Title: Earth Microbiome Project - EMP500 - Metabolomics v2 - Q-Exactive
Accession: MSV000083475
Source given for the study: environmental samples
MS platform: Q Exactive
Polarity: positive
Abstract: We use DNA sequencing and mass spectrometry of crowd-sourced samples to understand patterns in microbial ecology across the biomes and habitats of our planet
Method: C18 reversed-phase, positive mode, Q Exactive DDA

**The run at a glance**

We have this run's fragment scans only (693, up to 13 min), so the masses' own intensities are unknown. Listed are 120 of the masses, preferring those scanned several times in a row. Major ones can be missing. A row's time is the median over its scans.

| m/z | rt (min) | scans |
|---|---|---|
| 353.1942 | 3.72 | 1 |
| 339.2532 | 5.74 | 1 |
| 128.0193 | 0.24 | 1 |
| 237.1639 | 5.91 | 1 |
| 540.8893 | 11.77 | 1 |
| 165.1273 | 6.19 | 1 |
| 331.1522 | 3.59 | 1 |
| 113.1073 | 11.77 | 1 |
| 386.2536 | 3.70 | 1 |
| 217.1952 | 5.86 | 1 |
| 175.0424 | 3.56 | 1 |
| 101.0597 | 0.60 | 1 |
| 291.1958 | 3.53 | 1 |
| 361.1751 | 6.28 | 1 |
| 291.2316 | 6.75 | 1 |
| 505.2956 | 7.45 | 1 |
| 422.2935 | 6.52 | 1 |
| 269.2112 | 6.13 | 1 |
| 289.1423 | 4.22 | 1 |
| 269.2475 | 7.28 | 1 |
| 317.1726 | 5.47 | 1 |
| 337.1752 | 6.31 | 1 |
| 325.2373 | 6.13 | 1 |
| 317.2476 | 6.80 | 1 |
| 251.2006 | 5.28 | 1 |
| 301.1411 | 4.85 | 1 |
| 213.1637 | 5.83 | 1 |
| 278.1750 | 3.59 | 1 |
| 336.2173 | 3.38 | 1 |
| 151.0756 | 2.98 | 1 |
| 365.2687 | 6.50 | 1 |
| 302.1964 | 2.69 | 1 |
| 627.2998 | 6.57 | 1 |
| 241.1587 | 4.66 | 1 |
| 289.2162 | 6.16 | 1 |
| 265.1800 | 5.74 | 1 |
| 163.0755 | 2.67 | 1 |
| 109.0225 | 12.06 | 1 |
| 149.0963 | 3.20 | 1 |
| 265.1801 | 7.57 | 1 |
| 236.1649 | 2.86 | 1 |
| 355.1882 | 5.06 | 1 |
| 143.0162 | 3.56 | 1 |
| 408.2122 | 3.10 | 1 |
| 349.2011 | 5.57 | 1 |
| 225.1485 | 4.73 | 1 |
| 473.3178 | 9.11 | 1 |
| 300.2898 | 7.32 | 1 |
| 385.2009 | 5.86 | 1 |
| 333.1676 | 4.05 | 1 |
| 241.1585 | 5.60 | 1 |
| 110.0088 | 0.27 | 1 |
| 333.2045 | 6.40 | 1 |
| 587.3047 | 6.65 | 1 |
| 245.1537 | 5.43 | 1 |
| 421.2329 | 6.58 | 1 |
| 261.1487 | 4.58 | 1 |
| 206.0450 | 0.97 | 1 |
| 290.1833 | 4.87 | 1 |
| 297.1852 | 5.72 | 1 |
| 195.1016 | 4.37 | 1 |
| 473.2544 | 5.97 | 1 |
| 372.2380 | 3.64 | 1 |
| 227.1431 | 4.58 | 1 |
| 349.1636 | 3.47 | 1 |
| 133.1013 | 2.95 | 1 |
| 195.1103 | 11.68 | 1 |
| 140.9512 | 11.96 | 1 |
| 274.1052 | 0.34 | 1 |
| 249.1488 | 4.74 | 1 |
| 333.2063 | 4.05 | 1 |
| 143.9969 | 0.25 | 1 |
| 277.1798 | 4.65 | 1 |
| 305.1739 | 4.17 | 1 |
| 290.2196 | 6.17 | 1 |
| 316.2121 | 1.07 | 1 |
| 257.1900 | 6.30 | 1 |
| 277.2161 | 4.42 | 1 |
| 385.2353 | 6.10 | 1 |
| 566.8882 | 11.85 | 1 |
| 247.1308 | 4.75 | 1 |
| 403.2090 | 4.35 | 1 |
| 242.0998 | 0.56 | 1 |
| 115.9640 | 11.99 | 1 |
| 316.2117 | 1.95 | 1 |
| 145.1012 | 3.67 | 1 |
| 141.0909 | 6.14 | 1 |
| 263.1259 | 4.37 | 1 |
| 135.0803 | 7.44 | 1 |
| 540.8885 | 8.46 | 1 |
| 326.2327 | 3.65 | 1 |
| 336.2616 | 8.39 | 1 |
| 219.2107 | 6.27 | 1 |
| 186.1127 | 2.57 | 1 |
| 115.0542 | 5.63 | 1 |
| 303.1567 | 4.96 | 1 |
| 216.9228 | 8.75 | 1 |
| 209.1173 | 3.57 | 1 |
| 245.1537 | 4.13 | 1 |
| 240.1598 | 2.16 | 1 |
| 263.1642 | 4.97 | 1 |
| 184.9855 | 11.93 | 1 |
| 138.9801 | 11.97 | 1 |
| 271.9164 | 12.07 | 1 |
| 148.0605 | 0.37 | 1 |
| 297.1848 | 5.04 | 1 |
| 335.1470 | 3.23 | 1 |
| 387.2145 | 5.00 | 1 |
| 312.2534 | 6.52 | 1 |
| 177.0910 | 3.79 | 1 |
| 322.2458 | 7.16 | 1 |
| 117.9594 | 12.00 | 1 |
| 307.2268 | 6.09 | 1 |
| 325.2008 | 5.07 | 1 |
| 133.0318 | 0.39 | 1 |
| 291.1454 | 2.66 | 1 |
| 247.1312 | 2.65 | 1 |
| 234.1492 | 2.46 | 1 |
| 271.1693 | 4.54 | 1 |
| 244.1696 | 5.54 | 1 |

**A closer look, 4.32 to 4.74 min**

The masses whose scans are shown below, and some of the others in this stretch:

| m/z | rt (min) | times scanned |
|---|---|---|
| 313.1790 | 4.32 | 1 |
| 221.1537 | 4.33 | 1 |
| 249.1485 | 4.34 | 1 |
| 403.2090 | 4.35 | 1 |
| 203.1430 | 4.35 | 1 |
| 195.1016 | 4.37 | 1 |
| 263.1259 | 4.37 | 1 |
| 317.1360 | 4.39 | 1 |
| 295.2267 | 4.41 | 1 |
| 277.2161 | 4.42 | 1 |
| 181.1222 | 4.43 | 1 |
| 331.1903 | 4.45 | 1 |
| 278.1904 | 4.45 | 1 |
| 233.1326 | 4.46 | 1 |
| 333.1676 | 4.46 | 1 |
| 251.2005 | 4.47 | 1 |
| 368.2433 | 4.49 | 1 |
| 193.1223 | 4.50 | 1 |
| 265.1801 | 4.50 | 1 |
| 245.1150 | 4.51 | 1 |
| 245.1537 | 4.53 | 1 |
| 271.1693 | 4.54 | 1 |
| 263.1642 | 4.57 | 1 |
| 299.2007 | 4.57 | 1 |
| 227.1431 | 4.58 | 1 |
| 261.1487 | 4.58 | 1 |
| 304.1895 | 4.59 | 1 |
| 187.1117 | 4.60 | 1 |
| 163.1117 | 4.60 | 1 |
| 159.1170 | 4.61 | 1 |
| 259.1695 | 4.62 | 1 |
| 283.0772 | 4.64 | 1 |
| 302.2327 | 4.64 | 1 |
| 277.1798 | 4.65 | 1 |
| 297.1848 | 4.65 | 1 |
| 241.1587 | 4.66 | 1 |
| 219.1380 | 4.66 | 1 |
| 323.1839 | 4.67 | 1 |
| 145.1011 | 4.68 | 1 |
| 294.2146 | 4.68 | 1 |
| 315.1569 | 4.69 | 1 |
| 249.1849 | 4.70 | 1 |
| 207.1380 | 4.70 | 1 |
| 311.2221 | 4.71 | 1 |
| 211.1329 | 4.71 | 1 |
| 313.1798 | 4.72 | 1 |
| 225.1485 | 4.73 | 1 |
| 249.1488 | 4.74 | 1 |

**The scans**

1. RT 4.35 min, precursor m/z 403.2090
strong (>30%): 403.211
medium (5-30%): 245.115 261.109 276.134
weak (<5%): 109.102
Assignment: Ion formula C21H32NaO6+; adduct and structure open. (p = 0.91).
Fragment ions: 109.102 C8H13+; 245.115 C13H18NaO3+; 261.109 C13H18NaO4+; 276.134 C14H21NaO4+•; 403.211 C21H32NaO6+ precursor

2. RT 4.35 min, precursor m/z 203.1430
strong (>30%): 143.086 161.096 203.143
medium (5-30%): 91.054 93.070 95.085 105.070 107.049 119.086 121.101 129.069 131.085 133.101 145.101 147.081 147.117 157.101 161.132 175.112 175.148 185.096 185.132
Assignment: Ion formula C14H19O+; adduct and structure open. (p = 1.00).
Fragment ions: 91.054 C7H7+; 93.070 C7H9+; 95.085 C7H11+; 105.070 C8H9+; 107.049 C7H7O+; 119.086 C9H11+; 129.069 C10H9+; 143.086 C11H11+; 147.081 C10H11O+; 147.117 C11H15+; 157.101 C12H13+; 161.096 C11H13O+; 161.132 C12H17+; 175.112 C12H15O+; 175.148 C13H19+; 185.132 C14H17+; 203.143 C14H19O+ precursor

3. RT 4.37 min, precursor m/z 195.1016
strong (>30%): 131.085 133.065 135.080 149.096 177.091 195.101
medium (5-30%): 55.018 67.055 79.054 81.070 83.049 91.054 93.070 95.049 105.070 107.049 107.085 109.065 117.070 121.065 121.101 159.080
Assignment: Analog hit: Rupestonic acid | C=C(C(=O)O)C1CCC(C)C2CC(=O)C(C)=C2C1 | [M+H]+ | delta -54.0470 | -C4H6. 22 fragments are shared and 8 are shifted. That gives C11H14O3 ([M+H]+). Treat the relationship as a lead only.
Fragment ions: 55.018 C3H3O+; 67.055 C5H7+; 79.054 C6H7+; 81.070 C6H9+; 83.049 C5H7O+; 91.054 C7H7+; 93.070 C7H9+; 95.049 C6H7O+; 105.070 C8H9+; 107.049 C7H7O+; 107.085 C8H11+; 109.065 C7H9O+; 117.070 C9H9+; 121.065 C8H9O+; 135.080 C9H11O+; 149.096 C10H13O+; 159.080 C11H11O+; 177.091 C11H13O2+; 195.101 C11H15O3+ precursor

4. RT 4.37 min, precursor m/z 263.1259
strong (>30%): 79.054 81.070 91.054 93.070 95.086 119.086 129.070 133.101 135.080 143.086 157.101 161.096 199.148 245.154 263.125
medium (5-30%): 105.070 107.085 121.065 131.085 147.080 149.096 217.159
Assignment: Best ion formula, uncertain: C13H20NaO4+. Another ion of the same compound would help confirm this. (p = 0.51).
Fragment ions: 79.054 C6H7+; 81.070 C6H9+; 91.054 C7H7+; 93.070 C7H9+; 95.086 C7H11+; 105.070 C8H9+; 107.085 C8H11+; 119.086 C9H11+; 121.065 C8H9O+; 129.070 C10H9+; 135.080 C9H11O+; 143.086 C11H11+; 147.080 C10H11O+; 149.096 C10H13O+; 157.101 C12H13+; 161.096 C11H13O+; 263.125 C13H20NaO4+ precursor

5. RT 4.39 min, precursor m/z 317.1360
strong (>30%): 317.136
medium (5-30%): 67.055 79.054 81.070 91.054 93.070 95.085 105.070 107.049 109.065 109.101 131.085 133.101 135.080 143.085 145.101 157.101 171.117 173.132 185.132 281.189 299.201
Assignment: C16H22NaO5+; most likely C16H22O5 as [M+Na]+. No structure assigned. (p = 0.88).
Fragment ions: 67.055 C5H7+; 79.054 C6H7+; 81.070 C6H9+; 91.054 C7H7+; 93.070 C7H9+; 95.085 C7H11+; 105.070 C8H9+; 107.049 C7H7O+; 109.065 C7H9O+; 109.101 C8H13+; 135.080 C9H11O+; 143.085 C11H11+; 157.101 C12H13+; 171.117 C13H15+; 173.132 C13H17+; 185.132 C14H17+; 317.136 C16H22NaO5+ precursor

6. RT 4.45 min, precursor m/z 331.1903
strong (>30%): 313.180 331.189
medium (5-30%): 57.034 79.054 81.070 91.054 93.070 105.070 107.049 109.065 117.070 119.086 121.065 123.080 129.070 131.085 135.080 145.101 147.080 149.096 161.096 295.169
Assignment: Ion formula C20H27O4+; adduct and structure open. (p = 1.00).
Fragment ions: 57.034 C3H5O+; 79.054 C6H7+; 81.070 C6H9+; 91.054 C7H7+; 93.070 C7H9+; 105.070 C8H9+; 107.049 C7H7O+; 109.065 C7H9O+; 117.070 C9H9+; 119.086 C9H11+; 121.065 C8H9O+; 123.080 C8H11O+; 129.070 C10H9+; 135.080 C9H11O+; 147.080 C10H11O+; 149.096 C10H13O+; 161.096 C11H13O+; 295.169 C20H23O2+; 313.180 C20H25O3+; 331.189 C20H27O4+ precursor

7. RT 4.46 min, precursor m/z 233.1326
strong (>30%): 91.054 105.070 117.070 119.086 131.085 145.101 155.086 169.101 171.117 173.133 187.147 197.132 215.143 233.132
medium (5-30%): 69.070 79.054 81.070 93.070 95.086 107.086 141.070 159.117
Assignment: Best ion formula, uncertain: C18H17+. (p = 0.70).
Fragment ions: 69.070 C5H9+; 79.054 C6H7+; 81.070 C6H9+; 91.054 C7H7+; 93.070 C7H9+; 95.086 C7H11+; 105.070 C8H9+; 107.086 C8H11+; 117.070 C9H9+; 119.086 C9H11+; 141.070 C11H9+; 155.086 C12H11+; 169.101 C13H13+; 233.132 C18H17+ precursor

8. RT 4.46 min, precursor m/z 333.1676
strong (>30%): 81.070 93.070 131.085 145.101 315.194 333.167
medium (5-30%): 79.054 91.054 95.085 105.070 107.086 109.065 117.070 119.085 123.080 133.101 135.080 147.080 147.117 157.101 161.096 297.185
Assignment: Ion formula C17H26NaO5+; adduct and structure open. Another ion of the same compound would help confirm this. (p = 0.91).
Fragment ions: 79.054 C6H7+; 81.070 C6H9+; 91.054 C7H7+; 93.070 C7H9+; 95.085 C7H11+; 105.070 C8H9+; 107.086 C8H11+; 109.065 C7H9O+; 117.070 C9H9+; 119.085 C9H11+; 123.080 C8H11O+; 135.080 C9H11O+; 147.080 C10H11O+; 147.117 C11H15+; 157.101 C12H13+; 161.096 C11H13O+; 333.167 C17H26NaO5+ precursor

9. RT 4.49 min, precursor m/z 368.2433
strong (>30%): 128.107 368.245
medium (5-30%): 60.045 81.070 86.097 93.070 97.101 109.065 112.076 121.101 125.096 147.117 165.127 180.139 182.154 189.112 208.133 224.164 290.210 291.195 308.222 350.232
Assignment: Ion formula C20H34NO5+; adduct and structure open. (p = 0.98).
Fragment ions: 60.045 C2H6NO+; 81.070 C6H9+; 86.097 C5H12N+; 93.070 C7H9+; 97.101 C7H13+; 109.065 C7H9O+; 112.076 C6H10NO+; 125.096 C8H13O+; 128.107 C7H14NO+; 147.117 C11H15+; 165.127 C11H17O+; 180.139 C11H18NO+; 182.154 C11H20NO+; 189.112 C9H17O4+; 208.133 C12H18NO2+; 224.164 C13H22NO2+; 291.195 C18H27O3+; 308.222 C18H30NO3+; 350.232 C20H32NO4+; 368.245 C20H34NO5+ precursor

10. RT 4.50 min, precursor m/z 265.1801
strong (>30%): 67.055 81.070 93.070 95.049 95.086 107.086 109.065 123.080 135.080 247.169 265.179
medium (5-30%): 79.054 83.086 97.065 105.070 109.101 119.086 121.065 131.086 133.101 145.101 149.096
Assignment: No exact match. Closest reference: FA 18:3;O2 ([M+H-H2O]+ 293.2111), shifted by -28.0313 (-C2H4). (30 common, 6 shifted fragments) That gives C16H25O3+. The formula is firmer than the structure.
Fragment ions: 67.055 C5H7+; 79.054 C6H7+; 81.070 C6H9+; 83.086 C6H11+; 93.070 C7H9+; 95.049 C6H7O+; 95.086 C7H11+; 97.065 C6H9O+; 105.070 C8H9+; 107.086 C8H11+; 109.065 C7H9O+; 109.101 C8H13+; 119.086 C9H11+; 121.065 C8H9O+; 123.080 C8H11O+; 135.080 C9H11O+; 149.096 C10H13O+; 247.169 C16H23O2+; 265.179 C16H25O3+ precursor

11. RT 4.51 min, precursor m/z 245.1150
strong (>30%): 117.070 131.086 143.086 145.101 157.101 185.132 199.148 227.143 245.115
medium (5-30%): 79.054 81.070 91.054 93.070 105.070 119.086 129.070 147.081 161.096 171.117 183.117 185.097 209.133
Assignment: C13H18NaO3+; most likely C13H18O3 as [M+Na]+. No structure assigned. Another ion of the same compound would help confirm this. (p = 0.72).
Fragment ions: 79.054 C6H7+; 81.070 C6H9+; 91.054 C7H7+; 93.070 C7H9+; 105.070 C8H9+; 117.070 C9H9+; 119.086 C9H11+; 129.070 C10H9+; 143.086 C11H11+; 147.081 C10H11O+; 157.101 C12H13+; 161.096 C11H13O+; 171.117 C13H15+; 185.097 C13H13O+; 245.115 C13H18NaO3+ precursor

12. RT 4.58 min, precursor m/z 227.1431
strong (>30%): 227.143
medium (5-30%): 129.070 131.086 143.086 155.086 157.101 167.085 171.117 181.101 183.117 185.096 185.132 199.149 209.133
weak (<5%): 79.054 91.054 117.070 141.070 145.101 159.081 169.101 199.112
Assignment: Ion formula C16H19O+; adduct and structure open. (p = 1.00).
Fragment ions: 79.054 C6H7+; 91.054 C7H7+; 117.070 C9H9+; 129.070 C10H9+; 141.070 C11H9+; 143.086 C11H11+; 155.086 C12H11+; 157.101 C12H13+; 159.081 C11H11O+; 167.085 C13H11+; 169.101 C13H13+; 171.117 C13H15+; 181.101 C14H13+; 183.117 C14H15+; 185.096 C13H13O+; 185.132 C14H17+; 199.112 C14H15O+; 199.149 C15H19+; 209.133 C16H17+; 227.143 C16H19O+ precursor

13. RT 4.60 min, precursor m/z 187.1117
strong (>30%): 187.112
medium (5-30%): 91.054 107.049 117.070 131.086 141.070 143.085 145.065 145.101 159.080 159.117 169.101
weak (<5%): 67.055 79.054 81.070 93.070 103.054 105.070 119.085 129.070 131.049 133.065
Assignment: Ion formula C13H15O+; adduct and structure open. (p = 0.99).
Fragment ions: 67.055 C5H7+; 79.054 C6H7+; 81.070 C6H9+; 91.054 C7H7+; 93.070 C7H9+; 103.054 C8H7+; 105.070 C8H9+; 107.049 C7H7O+; 117.070 C9H9+; 119.085 C9H11+; 129.070 C10H9+; 131.049 C9H7O+; 133.065 C9H9O+; 141.070 C11H9+; 143.085 C11H11+; 145.065 C10H9O+; 159.080 C11H11O+; 159.117 C12H15+; 169.101 C13H13+; 187.112 C13H15O+ precursor

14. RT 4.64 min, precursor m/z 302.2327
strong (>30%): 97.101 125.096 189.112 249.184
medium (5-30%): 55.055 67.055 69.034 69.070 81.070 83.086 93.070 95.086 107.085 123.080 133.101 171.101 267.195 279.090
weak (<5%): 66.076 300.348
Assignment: C16H32NO4+; most likely C16H28O4 as [M+NH4]+. No structure assigned. (p = 0.93).
Fragment ions: 55.055 C4H7+; 67.055 C5H7+; 69.034 C4H5O+; 69.070 C5H9+; 81.070 C6H9+; 83.086 C6H11+; 93.070 C7H9+; 95.086 C7H11+; 97.101 C7H13+; 107.085 C8H11+; 123.080 C8H11O+; 125.096 C8H13O+; 171.101 C9H15O3+; 189.112 C9H17O4+; 249.184 C16H25O2+; 267.195 C16H27O3+

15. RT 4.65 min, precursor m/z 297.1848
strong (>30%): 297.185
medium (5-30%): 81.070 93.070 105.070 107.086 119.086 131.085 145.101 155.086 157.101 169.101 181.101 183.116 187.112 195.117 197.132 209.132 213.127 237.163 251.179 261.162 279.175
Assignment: Ion formula C20H25O2+; adduct and structure open. (p = 1.00).
Fragment ions: 81.070 C6H9+; 93.070 C7H9+; 105.070 C8H9+; 107.086 C8H11+; 119.086 C9H11+; 155.086 C12H11+; 157.101 C12H13+; 169.101 C13H13+; 181.101 C14H13+; 183.116 C14H15+; 187.112 C13H15O+; 195.117 C15H15+; 197.132 C15H17+; 209.132 C16H17+; 213.127 C15H17O+; 237.163 C18H21+; 251.179 C19H23+; 279.175 C20H23O+; 297.185 C20H25O2+ precursor

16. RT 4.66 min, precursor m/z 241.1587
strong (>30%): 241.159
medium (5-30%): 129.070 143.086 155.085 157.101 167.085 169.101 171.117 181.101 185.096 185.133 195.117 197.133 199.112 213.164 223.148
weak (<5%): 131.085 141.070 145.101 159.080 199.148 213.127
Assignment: Ion formula C17H21O+; adduct and structure open. (p = 1.00).
Fragment ions: 129.070 C10H9+; 141.070 C11H9+; 143.086 C11H11+; 155.085 C12H11+; 157.101 C12H13+; 159.080 C11H11O+; 167.085 C13H11+; 169.101 C13H13+; 171.117 C13H15+; 181.101 C14H13+; 185.096 C13H13O+; 185.133 C14H17+; 195.117 C15H15+; 197.133 C15H17+; 199.112 C14H15O+; 199.148 C15H19+; 213.127 C15H17O+; 213.164 C16H21+; 223.148 C17H19+; 241.159 C17H21O+ precursor

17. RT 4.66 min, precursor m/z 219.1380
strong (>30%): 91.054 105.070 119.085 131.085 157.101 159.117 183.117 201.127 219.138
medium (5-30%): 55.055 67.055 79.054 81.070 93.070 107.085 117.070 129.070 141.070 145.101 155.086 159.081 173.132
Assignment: Ion formula C14H19O2+; adduct and structure open. (p = 1.00).
Fragment ions: 55.055 C4H7+; 67.055 C5H7+; 79.054 C6H7+; 81.070 C6H9+; 91.054 C7H7+; 93.070 C7H9+; 105.070 C8H9+; 107.085 C8H11+; 117.070 C9H9+; 119.085 C9H11+; 129.070 C10H9+; 141.070 C11H9+; 155.086 C12H11+; 157.101 C12H13+; 159.081 C11H11O+; 159.117 C12H15+; 173.132 C13H17+; 183.117 C14H15+; 201.127 C14H17O+; 219.138 C14H19O2+ precursor

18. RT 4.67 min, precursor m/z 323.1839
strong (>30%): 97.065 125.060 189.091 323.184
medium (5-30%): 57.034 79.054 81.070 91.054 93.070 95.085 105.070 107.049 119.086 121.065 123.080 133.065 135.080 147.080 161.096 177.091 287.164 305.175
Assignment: Fragments with one fitting formula: 161.096 C11H13O+, 147.080 C10H11O+, 135.080 C9H11O+, 125.060 C7H9O2+, 123.080 C8H11O+, 121.065 C8H9O+, 119.086 C9H11+, 107.049 C7H7O+, 105.070 C8H9+, 97.065 C6H9O+, 95.085 C7H11+, 93.070 C7H9+, 91.054 C7H7+, 81.070 C6H9+, 79.054 C6H7+, 57.034 C3H5O+. Possible markers: 91.054 (benzyl or tropylium). No confident formula. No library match.

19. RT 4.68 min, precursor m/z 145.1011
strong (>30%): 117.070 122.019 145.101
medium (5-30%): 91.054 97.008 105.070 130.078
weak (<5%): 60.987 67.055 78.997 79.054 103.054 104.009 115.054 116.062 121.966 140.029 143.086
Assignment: Ion formula C11H13+; adduct and structure open.

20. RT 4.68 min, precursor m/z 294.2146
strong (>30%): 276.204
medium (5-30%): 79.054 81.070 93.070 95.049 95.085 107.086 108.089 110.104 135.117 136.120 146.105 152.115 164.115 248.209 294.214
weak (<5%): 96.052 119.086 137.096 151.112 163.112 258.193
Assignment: Ion formula C18H29O3+; adduct and structure open. What was isolated is the M+1 isotope of that ion.

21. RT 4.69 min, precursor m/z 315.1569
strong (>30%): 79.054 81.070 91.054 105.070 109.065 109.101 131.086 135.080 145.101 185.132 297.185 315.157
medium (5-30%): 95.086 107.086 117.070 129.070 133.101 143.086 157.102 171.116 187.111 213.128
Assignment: Best ion formula, uncertain: C17H24NaO4+. A better scan would help confirm this. (p = 0.88).
Possible structures for C17H24O4 [M+Na]+ (probability): 14% isotrichodermin, CC(=O)OC1CC2(C)C3(C)CCC(C)=CC3OC1C21CO1; 4% CC(=O)OC1CC2C(C)CCC3C(C)C(=O)OC23C=C1C; 82% something else
Fragment ions: 79.054 C6H7+; 81.070 C6H9+; 91.054 C7H7+; 95.086 C7H11+; 105.070 C8H9+; 107.086 C8H11+; 109.065 C7H9O+; 109.101 C8H13+; 117.070 C9H9+; 129.070 C10H9+; 135.080 C9H11O+; 143.086 C11H11+; 157.102 C12H13+; 171.116 C13H15+; 185.132 C14H17+; 187.111 C13H15O+; 213.128 C15H17O+; 315.157 C17H24NaO4+ precursor

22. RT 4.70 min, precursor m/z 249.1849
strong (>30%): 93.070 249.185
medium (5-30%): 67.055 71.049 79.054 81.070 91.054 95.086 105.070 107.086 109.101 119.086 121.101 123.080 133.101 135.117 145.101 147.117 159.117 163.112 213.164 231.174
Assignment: Ion formula C16H25O2+; adduct and structure open. (p = 1.00).
Fragment ions: 67.055 C5H7+; 71.049 C4H7O+; 79.054 C6H7+; 81.070 C6H9+; 91.054 C7H7+; 93.070 C7H9+; 95.086 C7H11+; 105.070 C8H9+; 107.086 C8H11+; 109.101 C8H13+; 119.086 C9H11+; 123.080 C8H11O+; 135.117 C10H15+; 147.117 C11H15+; 159.117 C12H15+; 163.112 C11H15O+; 213.164 C16H21+; 231.174 C16H23O+; 249.185 C16H25O2+ precursor

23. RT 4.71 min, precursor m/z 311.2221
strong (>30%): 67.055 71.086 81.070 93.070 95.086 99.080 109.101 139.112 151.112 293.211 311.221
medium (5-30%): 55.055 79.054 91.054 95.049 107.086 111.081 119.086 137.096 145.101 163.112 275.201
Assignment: Ion formula C18H31O4+; adduct and structure open. (p = 1.00).
Fragment ions: 55.055 C4H7+; 67.055 C5H7+; 71.086 C5H11+; 79.054 C6H7+; 81.070 C6H9+; 91.054 C7H7+; 93.070 C7H9+; 95.049 C6H7O+; 95.086 C7H11+; 99.080 C6H11O+; 107.086 C8H11+; 109.101 C8H13+; 111.081 C7H11O+; 119.086 C9H11+; 137.096 C9H13O+; 139.112 C9H15O+; 151.112 C10H15O+; 163.112 C11H15O+; 275.201 C18H27O2+; 293.211 C18H29O3+; 311.221 C18H31O4+ precursor

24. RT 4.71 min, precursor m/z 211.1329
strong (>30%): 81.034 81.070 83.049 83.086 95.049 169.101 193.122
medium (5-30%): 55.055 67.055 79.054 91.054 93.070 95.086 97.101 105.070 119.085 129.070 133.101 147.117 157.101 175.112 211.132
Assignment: Ion formula C12H19O3+; adduct and structure open. (p = 1.00).
Fragment ions: 55.055 C4H7+; 67.055 C5H7+; 79.054 C6H7+; 81.034 C5H5O+; 81.070 C6H9+; 83.049 C5H7O+; 83.086 C6H11+; 91.054 C7H7+; 93.070 C7H9+; 95.049 C6H7O+; 95.086 C7H11+; 97.101 C7H13+; 105.070 C8H9+; 119.085 C9H11+; 129.070 C10H9+; 147.117 C11H15+; 157.101 C12H13+; 175.112 C12H15O+; 193.122 C12H17O2+; 211.132 C12H19O3+ precursor

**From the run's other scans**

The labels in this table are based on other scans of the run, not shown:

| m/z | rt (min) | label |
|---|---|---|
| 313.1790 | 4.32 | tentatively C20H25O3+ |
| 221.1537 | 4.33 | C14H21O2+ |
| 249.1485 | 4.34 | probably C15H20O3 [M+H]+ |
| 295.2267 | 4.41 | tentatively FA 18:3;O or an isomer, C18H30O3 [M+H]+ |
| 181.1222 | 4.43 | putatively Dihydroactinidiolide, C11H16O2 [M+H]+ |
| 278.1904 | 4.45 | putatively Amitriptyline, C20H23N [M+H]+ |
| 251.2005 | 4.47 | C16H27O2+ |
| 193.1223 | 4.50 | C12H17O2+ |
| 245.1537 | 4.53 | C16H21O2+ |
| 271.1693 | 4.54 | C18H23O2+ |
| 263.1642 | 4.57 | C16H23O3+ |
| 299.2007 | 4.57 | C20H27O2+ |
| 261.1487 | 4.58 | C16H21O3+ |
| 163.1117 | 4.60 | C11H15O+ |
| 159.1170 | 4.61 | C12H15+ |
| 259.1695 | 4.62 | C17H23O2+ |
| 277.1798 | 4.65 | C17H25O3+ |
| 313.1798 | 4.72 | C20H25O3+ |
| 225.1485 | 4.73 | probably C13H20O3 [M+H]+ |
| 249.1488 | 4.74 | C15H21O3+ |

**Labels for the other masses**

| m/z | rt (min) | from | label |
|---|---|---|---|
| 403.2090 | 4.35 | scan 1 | C21H32NaO6+ |
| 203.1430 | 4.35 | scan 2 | C14H19O+ |
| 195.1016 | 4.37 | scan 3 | probably C11H14O3 [M+H]+ |
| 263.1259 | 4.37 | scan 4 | tentatively C13H20NaO4+ |
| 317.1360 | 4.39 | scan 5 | probably C16H22O5 [M+Na]+ |
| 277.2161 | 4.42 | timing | probably [M+H-H2O]+ of the molecule that gives 295.2267 (tentatively FA 18:3;O or an isomer) |
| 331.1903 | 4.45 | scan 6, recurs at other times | C20H27O4+ (perhaps background, or a peak's tail) |
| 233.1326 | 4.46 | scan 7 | tentatively C18H17+ |
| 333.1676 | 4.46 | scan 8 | probably C17H26NaO5+ |
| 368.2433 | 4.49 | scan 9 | C20H34NO5+ |
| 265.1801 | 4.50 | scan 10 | C16H25O3+ |
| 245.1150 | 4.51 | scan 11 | probably C13H18O3 [M+Na]+ |
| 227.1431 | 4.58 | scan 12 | C16H19O+ |
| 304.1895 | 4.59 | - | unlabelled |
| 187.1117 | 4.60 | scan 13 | C13H15O+ |
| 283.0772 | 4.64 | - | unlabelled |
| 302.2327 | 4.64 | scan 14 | probably C16H28O4 [M+NH4]+ |
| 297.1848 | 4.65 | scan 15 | C20H25O2+ |
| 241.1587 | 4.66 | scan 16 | C17H21O+ |
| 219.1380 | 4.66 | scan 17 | C14H19O2+ |
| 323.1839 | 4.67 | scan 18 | unlabelled |
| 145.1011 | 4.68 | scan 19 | probably C11H13+ |
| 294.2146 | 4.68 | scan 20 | perhaps an isotope peak of C18H29O3+ |
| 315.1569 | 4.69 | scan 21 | tentatively C17H24NaO4+ |
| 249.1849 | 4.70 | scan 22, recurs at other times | C16H25O2+ (perhaps background, or a peak's tail) |
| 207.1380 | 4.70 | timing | probably [M+H-H2O]+ of the molecule that gives 225.1485 (C13H20O3) |
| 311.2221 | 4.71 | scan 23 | C18H31O4+ |
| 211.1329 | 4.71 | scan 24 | C12H19O3+ |

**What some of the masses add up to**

- At 4.41 min, 2 masses probably come from one molecule, tentatively FA 18:3;O or an isomer (C18H30O3): 295.2267 [M+H]+ and 277.2161 [M+H-H2O]+.
- At 4.73 min, 2 masses probably come from one molecule, C13H20O3: 225.1485 [M+H]+ and 207.1380 [M+H-H2O]+.